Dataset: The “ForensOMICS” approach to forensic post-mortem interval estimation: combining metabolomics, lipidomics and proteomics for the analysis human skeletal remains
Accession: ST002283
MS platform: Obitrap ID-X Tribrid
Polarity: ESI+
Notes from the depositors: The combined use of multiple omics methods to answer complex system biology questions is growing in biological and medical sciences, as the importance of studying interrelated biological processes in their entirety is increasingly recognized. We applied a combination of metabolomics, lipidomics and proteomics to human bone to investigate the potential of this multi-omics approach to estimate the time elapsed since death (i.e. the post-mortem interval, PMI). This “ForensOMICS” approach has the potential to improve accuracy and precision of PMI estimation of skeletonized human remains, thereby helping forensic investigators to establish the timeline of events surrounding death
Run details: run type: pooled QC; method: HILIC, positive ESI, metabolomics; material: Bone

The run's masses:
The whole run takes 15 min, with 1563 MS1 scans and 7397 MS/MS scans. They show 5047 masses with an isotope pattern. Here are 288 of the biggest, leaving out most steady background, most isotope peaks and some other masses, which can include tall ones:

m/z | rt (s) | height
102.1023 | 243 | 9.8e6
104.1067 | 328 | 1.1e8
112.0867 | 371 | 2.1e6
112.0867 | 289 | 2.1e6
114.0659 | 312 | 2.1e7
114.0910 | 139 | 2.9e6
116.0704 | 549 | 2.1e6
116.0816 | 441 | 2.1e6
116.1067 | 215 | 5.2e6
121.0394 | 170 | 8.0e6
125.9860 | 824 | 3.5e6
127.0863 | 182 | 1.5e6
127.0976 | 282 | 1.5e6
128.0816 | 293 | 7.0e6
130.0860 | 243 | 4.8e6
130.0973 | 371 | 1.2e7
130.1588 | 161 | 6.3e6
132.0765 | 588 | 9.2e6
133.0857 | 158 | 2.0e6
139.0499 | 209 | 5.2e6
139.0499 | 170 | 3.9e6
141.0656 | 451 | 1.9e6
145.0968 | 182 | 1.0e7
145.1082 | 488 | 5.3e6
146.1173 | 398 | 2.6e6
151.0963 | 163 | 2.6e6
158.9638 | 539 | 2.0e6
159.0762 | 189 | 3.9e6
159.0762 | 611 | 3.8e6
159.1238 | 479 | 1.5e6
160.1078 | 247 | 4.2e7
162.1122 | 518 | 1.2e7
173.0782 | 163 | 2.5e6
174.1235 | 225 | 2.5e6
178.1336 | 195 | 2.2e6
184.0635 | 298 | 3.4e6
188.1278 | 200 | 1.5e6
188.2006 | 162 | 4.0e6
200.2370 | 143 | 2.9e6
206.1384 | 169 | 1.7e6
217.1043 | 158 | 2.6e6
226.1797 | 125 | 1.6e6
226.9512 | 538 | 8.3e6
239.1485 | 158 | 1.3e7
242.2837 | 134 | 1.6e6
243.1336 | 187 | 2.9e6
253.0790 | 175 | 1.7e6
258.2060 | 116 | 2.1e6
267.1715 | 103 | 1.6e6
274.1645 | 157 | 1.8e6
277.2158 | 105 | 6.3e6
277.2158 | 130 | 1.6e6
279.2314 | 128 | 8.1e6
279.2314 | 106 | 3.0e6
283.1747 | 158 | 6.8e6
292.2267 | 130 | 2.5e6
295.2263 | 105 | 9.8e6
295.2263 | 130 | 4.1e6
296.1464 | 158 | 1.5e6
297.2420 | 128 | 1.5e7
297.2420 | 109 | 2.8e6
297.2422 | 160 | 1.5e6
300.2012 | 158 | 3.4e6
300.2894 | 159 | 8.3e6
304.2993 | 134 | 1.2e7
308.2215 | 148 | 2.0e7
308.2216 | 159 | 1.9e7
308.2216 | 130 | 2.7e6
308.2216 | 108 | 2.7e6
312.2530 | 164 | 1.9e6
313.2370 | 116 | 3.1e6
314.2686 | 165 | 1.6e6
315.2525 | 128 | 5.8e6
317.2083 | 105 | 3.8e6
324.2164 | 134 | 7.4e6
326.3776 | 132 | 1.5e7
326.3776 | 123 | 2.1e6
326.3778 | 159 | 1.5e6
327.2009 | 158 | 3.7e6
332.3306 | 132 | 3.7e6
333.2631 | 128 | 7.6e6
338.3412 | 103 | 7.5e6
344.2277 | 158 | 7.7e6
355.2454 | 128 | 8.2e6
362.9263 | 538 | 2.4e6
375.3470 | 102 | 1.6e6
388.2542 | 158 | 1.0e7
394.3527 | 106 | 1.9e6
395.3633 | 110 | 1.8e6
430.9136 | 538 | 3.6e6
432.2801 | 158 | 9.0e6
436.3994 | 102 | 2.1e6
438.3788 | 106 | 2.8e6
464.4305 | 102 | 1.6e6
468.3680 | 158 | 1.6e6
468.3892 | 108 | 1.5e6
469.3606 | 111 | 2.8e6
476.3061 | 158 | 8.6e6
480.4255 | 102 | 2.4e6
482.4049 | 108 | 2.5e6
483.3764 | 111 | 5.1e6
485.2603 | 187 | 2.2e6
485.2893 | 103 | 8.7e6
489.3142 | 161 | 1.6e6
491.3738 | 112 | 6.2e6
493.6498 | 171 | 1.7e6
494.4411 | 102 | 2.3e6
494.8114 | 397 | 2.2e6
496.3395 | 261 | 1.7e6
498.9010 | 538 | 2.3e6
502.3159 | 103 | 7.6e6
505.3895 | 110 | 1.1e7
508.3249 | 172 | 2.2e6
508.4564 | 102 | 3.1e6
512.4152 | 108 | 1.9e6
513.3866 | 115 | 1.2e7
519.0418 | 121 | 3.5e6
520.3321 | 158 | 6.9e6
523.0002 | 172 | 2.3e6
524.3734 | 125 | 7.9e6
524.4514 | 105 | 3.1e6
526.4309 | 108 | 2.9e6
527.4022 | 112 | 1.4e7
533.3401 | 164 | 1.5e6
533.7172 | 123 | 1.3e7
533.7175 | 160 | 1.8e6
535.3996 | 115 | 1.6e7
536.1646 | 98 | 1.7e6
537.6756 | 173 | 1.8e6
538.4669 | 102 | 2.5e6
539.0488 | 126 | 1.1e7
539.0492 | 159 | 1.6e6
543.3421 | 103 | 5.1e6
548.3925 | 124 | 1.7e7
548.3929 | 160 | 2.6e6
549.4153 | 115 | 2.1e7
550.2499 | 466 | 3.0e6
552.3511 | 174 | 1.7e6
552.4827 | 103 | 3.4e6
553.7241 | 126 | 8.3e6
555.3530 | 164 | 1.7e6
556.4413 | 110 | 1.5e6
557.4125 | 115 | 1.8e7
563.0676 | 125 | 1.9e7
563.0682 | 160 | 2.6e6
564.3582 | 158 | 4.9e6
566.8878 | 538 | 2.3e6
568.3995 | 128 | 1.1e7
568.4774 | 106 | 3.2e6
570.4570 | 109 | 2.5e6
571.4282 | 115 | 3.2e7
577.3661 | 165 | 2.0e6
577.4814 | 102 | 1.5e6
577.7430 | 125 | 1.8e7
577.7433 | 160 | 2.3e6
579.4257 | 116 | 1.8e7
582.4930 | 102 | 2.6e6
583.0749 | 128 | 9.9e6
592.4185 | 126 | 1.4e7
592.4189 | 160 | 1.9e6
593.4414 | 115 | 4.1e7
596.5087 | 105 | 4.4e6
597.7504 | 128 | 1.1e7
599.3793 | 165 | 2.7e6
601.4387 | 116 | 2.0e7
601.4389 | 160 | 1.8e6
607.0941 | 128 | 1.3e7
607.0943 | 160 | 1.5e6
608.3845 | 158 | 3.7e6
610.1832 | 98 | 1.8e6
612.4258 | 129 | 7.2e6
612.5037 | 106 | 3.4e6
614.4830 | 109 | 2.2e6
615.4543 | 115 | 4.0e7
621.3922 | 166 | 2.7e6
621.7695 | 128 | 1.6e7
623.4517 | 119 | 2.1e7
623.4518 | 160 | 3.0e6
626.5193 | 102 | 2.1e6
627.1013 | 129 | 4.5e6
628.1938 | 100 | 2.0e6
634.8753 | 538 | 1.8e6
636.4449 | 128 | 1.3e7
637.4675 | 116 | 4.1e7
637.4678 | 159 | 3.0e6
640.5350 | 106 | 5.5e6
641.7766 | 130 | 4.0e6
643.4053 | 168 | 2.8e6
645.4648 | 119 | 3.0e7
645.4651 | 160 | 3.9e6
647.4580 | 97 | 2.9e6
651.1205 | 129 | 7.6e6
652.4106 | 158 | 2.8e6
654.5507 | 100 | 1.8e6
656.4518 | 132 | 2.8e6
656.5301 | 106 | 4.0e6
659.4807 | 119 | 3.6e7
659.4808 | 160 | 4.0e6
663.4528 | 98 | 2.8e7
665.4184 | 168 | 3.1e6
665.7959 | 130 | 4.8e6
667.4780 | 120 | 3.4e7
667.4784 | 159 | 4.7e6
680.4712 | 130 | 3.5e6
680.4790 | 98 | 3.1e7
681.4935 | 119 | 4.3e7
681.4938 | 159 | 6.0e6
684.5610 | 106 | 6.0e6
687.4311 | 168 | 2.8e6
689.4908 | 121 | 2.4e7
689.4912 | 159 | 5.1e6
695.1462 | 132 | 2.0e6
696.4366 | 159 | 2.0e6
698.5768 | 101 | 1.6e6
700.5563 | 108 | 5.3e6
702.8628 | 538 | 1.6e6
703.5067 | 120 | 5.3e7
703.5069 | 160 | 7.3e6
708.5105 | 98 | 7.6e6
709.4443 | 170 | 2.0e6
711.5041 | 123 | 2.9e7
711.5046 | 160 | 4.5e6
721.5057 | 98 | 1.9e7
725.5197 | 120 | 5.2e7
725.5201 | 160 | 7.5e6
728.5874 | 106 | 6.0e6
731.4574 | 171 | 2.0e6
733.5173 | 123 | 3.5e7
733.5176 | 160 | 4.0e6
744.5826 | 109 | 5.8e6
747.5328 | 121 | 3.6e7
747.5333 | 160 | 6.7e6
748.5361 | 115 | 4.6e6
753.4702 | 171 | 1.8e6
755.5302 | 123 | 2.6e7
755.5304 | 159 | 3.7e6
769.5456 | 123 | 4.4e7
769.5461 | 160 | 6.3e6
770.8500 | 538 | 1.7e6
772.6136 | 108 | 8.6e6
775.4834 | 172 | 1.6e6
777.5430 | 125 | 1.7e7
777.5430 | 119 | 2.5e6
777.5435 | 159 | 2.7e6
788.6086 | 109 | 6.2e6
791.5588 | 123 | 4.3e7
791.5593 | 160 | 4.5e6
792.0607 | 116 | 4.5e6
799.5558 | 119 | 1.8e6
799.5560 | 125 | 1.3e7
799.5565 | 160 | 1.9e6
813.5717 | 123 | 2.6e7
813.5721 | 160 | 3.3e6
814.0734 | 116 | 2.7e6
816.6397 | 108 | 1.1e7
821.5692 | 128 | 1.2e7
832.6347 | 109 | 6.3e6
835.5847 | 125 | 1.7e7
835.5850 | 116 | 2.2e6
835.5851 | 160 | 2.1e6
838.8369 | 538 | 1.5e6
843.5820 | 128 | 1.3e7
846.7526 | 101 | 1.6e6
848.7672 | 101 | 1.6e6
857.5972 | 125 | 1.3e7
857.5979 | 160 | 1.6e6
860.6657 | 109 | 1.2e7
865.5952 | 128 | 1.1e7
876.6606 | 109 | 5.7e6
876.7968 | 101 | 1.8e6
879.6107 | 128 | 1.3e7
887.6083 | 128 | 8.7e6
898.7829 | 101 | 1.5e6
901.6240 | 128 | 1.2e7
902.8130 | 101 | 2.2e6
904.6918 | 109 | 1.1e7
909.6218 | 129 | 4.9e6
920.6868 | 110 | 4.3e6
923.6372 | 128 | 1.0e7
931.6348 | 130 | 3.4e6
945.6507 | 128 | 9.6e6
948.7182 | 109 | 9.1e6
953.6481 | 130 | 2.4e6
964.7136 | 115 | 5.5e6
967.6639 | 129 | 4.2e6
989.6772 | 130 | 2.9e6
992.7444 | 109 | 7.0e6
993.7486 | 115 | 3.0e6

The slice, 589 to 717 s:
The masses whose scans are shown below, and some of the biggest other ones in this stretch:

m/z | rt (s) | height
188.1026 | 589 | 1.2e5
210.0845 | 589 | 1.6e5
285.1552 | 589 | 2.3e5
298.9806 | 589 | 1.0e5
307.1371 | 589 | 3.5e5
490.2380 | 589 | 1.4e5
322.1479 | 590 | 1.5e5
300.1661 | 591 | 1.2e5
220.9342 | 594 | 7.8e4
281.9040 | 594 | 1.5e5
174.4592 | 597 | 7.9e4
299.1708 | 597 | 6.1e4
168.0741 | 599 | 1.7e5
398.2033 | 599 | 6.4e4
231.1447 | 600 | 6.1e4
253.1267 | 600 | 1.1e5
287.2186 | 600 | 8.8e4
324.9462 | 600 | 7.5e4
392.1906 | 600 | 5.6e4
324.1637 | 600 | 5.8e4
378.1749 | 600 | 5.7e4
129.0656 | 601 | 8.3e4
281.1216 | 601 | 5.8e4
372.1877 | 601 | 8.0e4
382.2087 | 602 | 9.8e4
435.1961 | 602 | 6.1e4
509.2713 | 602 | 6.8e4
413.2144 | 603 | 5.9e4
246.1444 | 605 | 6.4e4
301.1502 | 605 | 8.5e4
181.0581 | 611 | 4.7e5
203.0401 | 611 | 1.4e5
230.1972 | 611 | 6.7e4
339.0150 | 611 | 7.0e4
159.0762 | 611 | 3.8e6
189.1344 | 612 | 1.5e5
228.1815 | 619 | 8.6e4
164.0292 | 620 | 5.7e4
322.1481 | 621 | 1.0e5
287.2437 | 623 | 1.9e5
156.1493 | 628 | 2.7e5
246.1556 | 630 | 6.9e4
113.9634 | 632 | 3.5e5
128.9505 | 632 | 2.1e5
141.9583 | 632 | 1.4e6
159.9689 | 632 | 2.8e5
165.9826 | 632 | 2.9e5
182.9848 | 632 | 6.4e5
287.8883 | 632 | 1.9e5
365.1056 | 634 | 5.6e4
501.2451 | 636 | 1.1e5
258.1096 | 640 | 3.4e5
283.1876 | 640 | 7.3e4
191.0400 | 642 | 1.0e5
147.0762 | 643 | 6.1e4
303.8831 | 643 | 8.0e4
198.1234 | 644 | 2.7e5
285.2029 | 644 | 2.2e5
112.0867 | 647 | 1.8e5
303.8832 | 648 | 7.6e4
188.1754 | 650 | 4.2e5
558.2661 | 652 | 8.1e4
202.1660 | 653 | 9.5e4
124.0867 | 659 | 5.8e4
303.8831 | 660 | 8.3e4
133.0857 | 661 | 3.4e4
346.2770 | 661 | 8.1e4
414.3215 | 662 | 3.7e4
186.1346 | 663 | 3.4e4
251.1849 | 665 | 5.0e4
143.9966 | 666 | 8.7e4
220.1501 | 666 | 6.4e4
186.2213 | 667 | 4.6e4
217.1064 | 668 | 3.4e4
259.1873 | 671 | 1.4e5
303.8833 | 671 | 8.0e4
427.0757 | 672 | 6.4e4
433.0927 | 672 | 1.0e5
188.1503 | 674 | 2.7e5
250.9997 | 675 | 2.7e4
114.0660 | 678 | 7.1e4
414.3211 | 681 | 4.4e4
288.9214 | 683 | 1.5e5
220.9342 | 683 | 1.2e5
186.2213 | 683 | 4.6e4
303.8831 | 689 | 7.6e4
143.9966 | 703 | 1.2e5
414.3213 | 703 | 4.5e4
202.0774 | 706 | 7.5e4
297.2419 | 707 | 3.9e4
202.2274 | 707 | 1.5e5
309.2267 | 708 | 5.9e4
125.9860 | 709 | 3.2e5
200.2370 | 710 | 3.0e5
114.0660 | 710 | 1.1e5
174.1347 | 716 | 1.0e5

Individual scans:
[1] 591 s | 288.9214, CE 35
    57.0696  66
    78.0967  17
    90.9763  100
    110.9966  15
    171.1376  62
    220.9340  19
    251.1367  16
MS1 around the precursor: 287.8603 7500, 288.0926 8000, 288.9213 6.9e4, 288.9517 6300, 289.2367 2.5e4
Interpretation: Unassigned.

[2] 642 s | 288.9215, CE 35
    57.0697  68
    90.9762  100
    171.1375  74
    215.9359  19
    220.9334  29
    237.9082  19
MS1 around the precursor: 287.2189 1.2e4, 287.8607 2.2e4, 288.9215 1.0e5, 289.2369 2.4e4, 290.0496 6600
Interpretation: Not annotated.

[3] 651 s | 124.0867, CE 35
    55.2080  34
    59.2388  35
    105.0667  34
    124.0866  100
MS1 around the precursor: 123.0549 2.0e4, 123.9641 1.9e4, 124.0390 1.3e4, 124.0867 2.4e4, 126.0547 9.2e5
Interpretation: The ion is C6H10N3+. A better scan would help confirm this. The spectrum may be mixed.

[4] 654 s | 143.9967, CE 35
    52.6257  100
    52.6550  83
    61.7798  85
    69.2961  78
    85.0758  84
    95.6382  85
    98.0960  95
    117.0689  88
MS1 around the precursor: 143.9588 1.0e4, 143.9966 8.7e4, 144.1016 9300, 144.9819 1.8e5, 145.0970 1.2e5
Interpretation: Reads as inorganic or metal-containing ion. A better scan would help confirm this. (p = 0.78)

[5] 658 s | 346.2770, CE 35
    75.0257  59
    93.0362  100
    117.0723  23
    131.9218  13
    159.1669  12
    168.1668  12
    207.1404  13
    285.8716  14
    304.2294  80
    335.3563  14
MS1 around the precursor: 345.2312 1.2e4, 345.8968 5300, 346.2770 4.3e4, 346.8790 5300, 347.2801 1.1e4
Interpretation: Neutral losses: C3H6 to 304.2294. Ranked ion formulas (unconfirmed): C19H40NO2S+ 0.30.

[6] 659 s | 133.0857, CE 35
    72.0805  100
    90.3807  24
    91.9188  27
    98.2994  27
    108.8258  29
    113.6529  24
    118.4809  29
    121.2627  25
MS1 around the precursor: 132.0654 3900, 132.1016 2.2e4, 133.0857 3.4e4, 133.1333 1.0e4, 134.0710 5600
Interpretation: The ion is C6H13O3+. A better scan would help confirm this. Some main peaks are unassigned, so the spectrum may be mixed.

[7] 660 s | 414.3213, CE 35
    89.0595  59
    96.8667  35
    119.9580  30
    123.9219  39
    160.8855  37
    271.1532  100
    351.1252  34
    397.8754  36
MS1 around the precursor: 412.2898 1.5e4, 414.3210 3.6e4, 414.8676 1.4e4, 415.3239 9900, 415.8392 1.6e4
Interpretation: Tentative composition C23H44NO5+. A better scan would help confirm this. Some main peaks are unassigned, so the spectrum may be mixed.

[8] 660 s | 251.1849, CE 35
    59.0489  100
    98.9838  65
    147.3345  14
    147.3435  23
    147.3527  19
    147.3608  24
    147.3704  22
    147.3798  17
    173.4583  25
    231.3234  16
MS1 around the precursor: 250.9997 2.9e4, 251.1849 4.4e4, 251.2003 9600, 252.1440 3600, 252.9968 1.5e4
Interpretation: Tentative composition C12H27O5+. Some main peaks are unassigned, so the spectrum may be mixed.

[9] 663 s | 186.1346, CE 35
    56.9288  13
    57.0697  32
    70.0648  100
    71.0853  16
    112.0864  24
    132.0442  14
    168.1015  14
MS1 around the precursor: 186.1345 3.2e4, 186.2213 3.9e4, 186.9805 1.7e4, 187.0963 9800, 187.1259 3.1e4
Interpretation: Tentative composition C7H16N5O+. (p = 0.68) The spectrum may be mixed.
Assigned peaks: 112.0864 = C5H10N3+ (C2H6N2O lost); 70.0648 = C4H8N+; 57.0697 = C4H9+

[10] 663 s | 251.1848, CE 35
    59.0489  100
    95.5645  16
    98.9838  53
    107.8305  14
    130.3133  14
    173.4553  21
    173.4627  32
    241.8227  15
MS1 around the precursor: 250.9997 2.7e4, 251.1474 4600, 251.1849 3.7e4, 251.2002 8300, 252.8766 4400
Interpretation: Tentative composition C12H27O5+. Some main peaks are unassigned, so the spectrum may be mixed. The spectrum may be mixed.

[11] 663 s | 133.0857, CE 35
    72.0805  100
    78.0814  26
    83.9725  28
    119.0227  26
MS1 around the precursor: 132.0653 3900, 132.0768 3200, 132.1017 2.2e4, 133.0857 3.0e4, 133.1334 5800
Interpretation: Tentative composition C6H13O3+. Some main peaks are unassigned, so the spectrum may be mixed.

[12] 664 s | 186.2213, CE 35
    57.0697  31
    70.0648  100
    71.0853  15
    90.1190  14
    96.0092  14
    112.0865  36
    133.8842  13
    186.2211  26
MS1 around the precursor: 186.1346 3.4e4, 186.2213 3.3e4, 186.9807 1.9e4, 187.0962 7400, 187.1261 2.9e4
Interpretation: The ion is C12H28N+. The spectrum may be mixed.

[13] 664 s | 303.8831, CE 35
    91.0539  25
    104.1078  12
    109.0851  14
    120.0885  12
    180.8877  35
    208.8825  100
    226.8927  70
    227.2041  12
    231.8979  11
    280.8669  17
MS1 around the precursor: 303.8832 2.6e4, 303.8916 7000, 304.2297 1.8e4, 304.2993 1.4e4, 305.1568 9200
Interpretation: Reads as inorganic or metal-containing ion. (p = 0.80) The spectrum may be mixed.

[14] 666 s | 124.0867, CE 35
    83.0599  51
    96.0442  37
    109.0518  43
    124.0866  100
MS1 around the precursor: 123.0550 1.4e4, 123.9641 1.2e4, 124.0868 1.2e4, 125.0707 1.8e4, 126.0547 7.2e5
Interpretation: The ion is C6H10N3+. The spectrum may be mixed.

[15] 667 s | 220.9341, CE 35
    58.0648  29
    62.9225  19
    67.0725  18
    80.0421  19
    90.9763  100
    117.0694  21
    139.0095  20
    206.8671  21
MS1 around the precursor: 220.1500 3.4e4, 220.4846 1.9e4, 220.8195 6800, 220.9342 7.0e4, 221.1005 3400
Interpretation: No confident match or formula.

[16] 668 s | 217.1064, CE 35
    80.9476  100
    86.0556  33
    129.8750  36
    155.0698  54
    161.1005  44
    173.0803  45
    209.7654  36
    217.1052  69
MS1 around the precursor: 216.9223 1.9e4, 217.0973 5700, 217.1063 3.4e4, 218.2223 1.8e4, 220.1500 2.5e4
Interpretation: Tentative composition C10H17O5+. A better scan would help confirm this. Some main peaks are unassigned, so the spectrum may be mixed.

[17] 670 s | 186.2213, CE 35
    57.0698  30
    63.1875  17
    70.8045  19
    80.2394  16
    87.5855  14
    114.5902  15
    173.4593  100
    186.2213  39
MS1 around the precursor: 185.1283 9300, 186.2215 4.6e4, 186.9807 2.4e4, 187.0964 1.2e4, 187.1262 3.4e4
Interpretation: The ion is C12H28N+. A better scan would help confirm this. Some main peaks are unassigned, so the spectrum may be mixed.

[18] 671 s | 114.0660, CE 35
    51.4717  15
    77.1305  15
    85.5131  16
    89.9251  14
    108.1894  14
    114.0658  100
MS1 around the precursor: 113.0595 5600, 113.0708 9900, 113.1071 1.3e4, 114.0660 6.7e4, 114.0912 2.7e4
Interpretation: The ion is C4H8N3O+. A better scan would help confirm this.

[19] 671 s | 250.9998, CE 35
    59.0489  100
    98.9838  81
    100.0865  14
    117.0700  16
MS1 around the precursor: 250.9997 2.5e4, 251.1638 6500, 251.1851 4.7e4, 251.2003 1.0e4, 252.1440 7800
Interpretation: Tentative composition C6H14Cl2O4P+. (p = 0.54) The spectrum may be mixed.
Assigned peaks: 59.0489 = C3H7O+
Chance of each structure for C6H13Cl2O4P [M+H]+: Bis-(1-chloro-2-propyl) phosphate, CC(CCl)OP(=O)(O)OC(C)CCl, p=24%; none of these, p=76%

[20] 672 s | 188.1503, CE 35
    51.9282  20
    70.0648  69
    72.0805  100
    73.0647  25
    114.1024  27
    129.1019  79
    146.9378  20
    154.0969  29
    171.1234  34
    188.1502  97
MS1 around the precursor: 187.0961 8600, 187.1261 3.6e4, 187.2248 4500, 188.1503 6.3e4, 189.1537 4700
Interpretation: Likely formula C7H17N5O ([M+H]+, ion C7H18N5O+). (p = 0.94). Class: Carboxylic acids and derivatives.
Assigned peaks: 188.1502 = C7H18N5O+ (precursor); 171.1234 = C7H15N4O+ (NH3 lost); 129.1019 = C6H13N2O+ (CH5N3 lost); 114.1024 = C5H12N3+ (C2H6N2O lost); 73.0647 = C4H9O+; 72.0805 = C4H10N+; 70.0648 = C4H8N+
Chance of each structure for C7H17N5O [M+H]+: N=C(N)NCCCCNC(=O)CN (in silico), p=12%; N=C(N)NCC(=O)NCCCCN (in silico), p=10%; none of these, p=78%

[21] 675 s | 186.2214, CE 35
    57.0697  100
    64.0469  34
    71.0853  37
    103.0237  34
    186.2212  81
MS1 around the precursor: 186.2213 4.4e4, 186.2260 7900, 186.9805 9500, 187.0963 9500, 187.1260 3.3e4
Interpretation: The ion is C12H28N+. (p = 1.00). Class: Organonitrogen compounds.
Assigned peaks: 186.2212 = C12H28N+ (precursor); 71.0853 = C5H11+; 57.0697 = C4H9+

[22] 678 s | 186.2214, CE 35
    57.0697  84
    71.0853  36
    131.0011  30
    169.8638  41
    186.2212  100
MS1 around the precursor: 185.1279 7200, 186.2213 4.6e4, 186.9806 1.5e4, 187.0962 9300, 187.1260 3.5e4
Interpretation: The ion is C12H28N+. (p = 1.00). Class: Organonitrogen compounds.
Assigned peaks: 186.2212 = C12H28N+ (precursor); 71.0853 = C5H11+; 57.0697 = C4H9+

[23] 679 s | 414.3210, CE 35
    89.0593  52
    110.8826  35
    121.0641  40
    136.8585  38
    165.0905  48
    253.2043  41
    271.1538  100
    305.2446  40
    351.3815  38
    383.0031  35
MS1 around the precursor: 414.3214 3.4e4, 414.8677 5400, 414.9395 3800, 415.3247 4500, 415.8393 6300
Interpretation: The ion is C23H44NO5+. (p = 0.92).
Assigned peaks: 271.1538 = C14H23O5+; 165.0905 = C10H13O2+; 121.0641 = C8H9O+
Chance of each structure for C23H40O5 [M+NH4]+: nonoxynol 4, CCCCCCCCCc1ccc(OCCOCCOCCOCCO)cc1, p=27%; none of these, p=73%

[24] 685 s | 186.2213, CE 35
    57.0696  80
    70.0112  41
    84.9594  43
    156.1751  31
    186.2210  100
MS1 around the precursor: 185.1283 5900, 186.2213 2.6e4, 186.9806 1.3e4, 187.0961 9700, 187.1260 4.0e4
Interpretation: The ion is C12H28N+. (p = 1.00). Class: Organonitrogen compounds.
Assigned peaks: 186.2210 = C12H28N+ (precursor); 156.1751 = C10H22N+ (C2H6 lost); 57.0696 = C4H9+

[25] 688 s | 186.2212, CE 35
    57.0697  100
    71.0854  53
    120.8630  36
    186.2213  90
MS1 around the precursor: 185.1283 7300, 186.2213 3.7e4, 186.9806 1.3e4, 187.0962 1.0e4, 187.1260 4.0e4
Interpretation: The ion is C12H28N+. (p = 0.99). Class: Organonitrogen compounds.
Assigned peaks: 186.2213 = C12H28N+ (precursor); 71.0854 = C5H11+; 57.0697 = C4H9+

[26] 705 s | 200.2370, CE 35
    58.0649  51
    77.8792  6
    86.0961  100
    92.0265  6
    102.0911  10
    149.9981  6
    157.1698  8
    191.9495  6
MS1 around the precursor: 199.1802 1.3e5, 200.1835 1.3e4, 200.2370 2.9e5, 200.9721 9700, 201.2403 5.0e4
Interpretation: The ion is C13H30N+. (p = 1.00). Class: Organonitrogen compounds.
Assigned peaks: 86.0961 = C5H12N+; 58.0649 = C3H8N+
Chance of each structure for C13H30N [M]+: diethyl-methyl-octylazanium, CCCCCCCC[N+](C)(CC)CC, p=10%; triethyl(heptyl)azanium, CCCCCCC[N+](CC)(CC)CC, p=4%; none of these, p=86%

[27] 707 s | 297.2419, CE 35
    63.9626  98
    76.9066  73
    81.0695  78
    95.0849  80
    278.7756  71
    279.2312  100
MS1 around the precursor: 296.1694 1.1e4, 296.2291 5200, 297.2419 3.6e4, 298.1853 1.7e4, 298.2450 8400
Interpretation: The ion is C18H33O3+. (p = 0.95).
Assigned peaks: 279.2312 = C18H31O2+ (H2O lost); 95.0849 = C7H11+; 81.0695 = C6H9+

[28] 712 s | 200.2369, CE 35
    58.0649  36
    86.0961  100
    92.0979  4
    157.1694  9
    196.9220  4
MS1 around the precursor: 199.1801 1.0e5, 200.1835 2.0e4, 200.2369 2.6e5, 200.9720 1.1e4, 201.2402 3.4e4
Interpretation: The ion is C13H30N+. (p = 1.00). Class: Organonitrogen compounds.
Assigned peaks: 86.0961 = C5H12N+; 58.0649 = C3H8N+
Chance of each structure for C13H30N [M]+: diethyl-methyl-octylazanium, CCCCCCCC[N+](C)(CC)CC, p=10%; triethyl(heptyl)azanium, CCCCCCC[N+](CC)(CC)CC, p=4%; none of these, p=86%

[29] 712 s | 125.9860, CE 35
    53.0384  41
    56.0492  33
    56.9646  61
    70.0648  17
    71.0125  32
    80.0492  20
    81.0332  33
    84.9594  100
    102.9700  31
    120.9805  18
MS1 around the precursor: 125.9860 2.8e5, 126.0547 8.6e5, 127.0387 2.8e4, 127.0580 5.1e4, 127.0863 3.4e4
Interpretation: No annotation. The spectrum may be mixed.

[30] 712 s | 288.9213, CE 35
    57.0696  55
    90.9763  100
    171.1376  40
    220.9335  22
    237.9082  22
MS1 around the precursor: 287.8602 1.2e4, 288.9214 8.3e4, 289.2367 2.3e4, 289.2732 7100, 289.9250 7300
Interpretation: No annotation.

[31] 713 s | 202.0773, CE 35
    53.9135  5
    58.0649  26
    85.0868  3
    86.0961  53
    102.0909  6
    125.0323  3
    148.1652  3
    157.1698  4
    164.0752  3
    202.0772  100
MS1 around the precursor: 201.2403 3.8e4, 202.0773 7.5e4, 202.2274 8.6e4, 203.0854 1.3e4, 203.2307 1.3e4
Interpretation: No annotation. The spectrum may be mixed.

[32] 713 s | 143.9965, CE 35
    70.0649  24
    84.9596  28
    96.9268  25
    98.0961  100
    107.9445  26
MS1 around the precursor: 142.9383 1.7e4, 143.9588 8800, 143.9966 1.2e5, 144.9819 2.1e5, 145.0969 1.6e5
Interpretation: Reads as inorganic or metal-containing ion. A better scan would help confirm this. (p = 0.78)

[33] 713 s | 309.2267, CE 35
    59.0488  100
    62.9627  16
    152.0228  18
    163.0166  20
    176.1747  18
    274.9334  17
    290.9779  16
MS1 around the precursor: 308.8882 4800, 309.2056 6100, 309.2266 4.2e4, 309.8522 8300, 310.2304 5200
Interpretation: [M+H]+ of C15H32O6; best candidate, uncertain: PPG (5), CC(O)COC(C)COC(C)COC(C)COC(C)CO.

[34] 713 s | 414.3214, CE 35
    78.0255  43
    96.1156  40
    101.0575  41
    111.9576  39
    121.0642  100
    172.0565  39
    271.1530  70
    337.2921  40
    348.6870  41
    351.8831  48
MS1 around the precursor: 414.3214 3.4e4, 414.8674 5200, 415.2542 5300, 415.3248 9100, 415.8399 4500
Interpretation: The ion is C23H44NO5+. A better scan would help confirm this. Some main peaks are unassigned, so the spectrum may be mixed.

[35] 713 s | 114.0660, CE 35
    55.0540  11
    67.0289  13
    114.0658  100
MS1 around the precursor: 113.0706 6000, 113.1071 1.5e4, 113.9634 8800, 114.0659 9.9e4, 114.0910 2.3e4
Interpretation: Tentative composition C4H8N3O+. A better scan would help confirm this. (p = 0.86).
Assigned peaks: 114.0658 = C4H8N3O+ (precursor); 67.0289 = C3H3N2+ (CH5NO lost)

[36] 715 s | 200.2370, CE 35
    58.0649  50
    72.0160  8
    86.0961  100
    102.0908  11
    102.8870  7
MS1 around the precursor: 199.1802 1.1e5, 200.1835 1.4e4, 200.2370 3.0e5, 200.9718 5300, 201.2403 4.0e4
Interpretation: The ion is C13H30N+. (p = 1.00). Class: Organonitrogen compounds.
Assigned peaks: 86.0961 = C5H12N+; 58.0649 = C3H8N+
Chance of each structure for C13H30N [M]+: triethyl(heptyl)azanium, CCCCCCC[N+](CC)(CC)CC, p=12%; diethyl-methyl-octylazanium, CCCCCCCC[N+](C)(CC)CC, p=9%; none of these, p=79%

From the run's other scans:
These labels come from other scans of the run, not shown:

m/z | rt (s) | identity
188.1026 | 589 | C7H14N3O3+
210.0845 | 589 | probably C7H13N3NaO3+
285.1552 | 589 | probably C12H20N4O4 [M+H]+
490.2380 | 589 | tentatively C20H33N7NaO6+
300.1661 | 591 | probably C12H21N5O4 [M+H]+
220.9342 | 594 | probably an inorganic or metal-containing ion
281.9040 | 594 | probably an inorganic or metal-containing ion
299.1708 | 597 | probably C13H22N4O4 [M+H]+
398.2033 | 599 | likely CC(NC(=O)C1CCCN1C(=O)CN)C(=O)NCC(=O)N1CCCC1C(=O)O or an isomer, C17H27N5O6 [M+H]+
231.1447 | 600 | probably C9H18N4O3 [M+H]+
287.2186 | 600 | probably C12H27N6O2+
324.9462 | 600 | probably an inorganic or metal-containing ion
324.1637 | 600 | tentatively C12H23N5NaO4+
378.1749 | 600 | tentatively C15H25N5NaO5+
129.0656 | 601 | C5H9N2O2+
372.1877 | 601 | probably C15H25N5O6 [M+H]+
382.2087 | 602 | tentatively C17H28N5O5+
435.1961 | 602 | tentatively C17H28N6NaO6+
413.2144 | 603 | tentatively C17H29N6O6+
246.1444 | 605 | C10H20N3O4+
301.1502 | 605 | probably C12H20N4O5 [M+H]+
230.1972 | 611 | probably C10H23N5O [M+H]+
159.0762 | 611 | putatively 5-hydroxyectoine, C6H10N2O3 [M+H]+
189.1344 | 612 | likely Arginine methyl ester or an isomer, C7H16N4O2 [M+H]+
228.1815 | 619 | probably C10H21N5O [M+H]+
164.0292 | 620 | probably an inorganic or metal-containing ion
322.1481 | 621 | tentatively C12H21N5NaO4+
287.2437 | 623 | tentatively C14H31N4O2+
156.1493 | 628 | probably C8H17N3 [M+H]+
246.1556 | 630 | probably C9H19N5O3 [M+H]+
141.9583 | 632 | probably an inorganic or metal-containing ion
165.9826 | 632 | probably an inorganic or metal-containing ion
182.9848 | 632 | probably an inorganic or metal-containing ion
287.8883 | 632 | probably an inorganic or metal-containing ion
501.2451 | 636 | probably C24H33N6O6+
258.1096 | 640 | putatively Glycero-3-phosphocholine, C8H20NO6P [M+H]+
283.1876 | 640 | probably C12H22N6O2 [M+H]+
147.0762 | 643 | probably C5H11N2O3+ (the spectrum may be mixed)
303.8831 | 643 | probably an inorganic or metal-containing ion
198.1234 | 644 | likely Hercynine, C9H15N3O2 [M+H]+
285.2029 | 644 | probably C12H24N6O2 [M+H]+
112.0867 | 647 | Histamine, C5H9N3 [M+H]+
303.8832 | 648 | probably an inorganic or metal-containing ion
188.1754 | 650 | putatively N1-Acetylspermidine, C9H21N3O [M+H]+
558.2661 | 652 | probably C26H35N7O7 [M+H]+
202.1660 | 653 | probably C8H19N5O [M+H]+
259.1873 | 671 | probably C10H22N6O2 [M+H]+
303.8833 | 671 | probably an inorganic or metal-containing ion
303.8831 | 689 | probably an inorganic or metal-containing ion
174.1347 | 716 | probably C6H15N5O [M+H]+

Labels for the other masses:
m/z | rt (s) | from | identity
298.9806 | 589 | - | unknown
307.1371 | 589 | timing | probably [M+Na]+ of the molecule that gives 285.1552 (C12H20N4O4)
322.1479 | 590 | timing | probably [M+Na]+ of the molecule that gives 300.1661 (C12H21N5O4)
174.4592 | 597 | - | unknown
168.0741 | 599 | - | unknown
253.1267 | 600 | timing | probably [M+Na]+ of the molecule that gives 231.1447 (C9H18N4O3)
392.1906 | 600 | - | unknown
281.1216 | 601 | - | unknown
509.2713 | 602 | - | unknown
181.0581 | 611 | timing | probably [M+Na]+ of the molecule that gives 159.0762 (putatively 5-hydroxyectoine)
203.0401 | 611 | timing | probably [M+2Na-H]+ of the molecule that gives 159.0762 (putatively 5-hydroxyectoine)
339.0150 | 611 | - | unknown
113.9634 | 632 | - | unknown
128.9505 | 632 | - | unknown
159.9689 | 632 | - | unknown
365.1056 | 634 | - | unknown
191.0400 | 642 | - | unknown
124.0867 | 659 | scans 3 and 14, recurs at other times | probably C6H10N3+ (the spectrum may be mixed) (perhaps background, or a peak's tail)
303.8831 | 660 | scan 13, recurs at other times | probably an inorganic or metal-containing ion (perhaps background, or a peak's tail)
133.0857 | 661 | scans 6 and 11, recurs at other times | probably C6H13O3+ (the spectrum may be mixed) (perhaps background, or a peak's tail)
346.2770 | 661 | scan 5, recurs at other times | unknown (perhaps background, or a peak's tail)
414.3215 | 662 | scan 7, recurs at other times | tentatively C23H44NO5+ (the spectrum may be mixed) (perhaps background, or a peak's tail)
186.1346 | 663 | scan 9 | tentatively C7H16N5O+ (the spectrum may be mixed)
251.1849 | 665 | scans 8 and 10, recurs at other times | tentatively C12H27O5+ (the spectrum may be mixed) (perhaps background, or a peak's tail)
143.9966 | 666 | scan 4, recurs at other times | probably an inorganic or metal-containing ion (perhaps background, or a peak's tail)
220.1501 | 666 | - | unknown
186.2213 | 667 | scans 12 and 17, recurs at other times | probably C12H28N+ (the spectrum may be mixed) (perhaps background, or a peak's tail)
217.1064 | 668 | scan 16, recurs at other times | tentatively C10H17O5+ (the spectrum may be mixed) (perhaps background, or a peak's tail)
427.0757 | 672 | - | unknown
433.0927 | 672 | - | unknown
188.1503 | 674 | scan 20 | probably C7H17N5O [M+H]+
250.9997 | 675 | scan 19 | tentatively C6H14Cl2O4P+ (the spectrum may be mixed)
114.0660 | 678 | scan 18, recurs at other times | probably C4H8N3O+ (perhaps background, or a peak's tail)
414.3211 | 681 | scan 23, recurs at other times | C23H44NO5+ (perhaps background, or a peak's tail)
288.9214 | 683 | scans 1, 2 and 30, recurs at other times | unknown (perhaps background, or a peak's tail)
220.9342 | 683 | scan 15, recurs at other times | unknown (perhaps background, or a peak's tail)
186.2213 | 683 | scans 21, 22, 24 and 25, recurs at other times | C12H28N+ (perhaps background, or a peak's tail)
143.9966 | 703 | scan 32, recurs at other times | probably an inorganic or metal-containing ion (perhaps background, or a peak's tail)
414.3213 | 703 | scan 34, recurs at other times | probably C23H44NO5+ (the spectrum may be mixed) (perhaps background, or a peak's tail)
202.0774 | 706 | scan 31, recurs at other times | unknown (perhaps background, or a peak's tail)
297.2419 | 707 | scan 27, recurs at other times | C18H33O3+ (perhaps background, or a peak's tail)
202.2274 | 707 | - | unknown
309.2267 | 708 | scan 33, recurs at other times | tentatively PPG (5), C15H32O6 [M+H]+, usually a lab contaminant (perhaps background, or a peak's tail)
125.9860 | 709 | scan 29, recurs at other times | unknown (perhaps background, or a peak's tail)
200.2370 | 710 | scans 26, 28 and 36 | C13H30N+
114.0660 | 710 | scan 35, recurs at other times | tentatively C4H8N3O+ (perhaps background, or a peak's tail)

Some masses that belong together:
- At 589 s, 2 masses probably come from one molecule, C12H20N4O4: 285.1552 [M+H]+ and 307.1371 [M+Na]+.
- At 591 s, 2 masses probably come from one molecule, C12H21N5O4: 300.1661 [M+H]+ and 322.1479 [M+Na]+.
- At 600 s, 2 masses probably come from one molecule, C9H18N4O3: 231.1447 [M+H]+ and 253.1267 [M+Na]+.
- At 611 s, 3 masses probably come from one molecule, putatively 5-hydroxyectoine (C6H10N2O3): 159.0762 [M+H]+, 181.0581 [M+Na]+ and 203.0401 [M+2Na-H]+.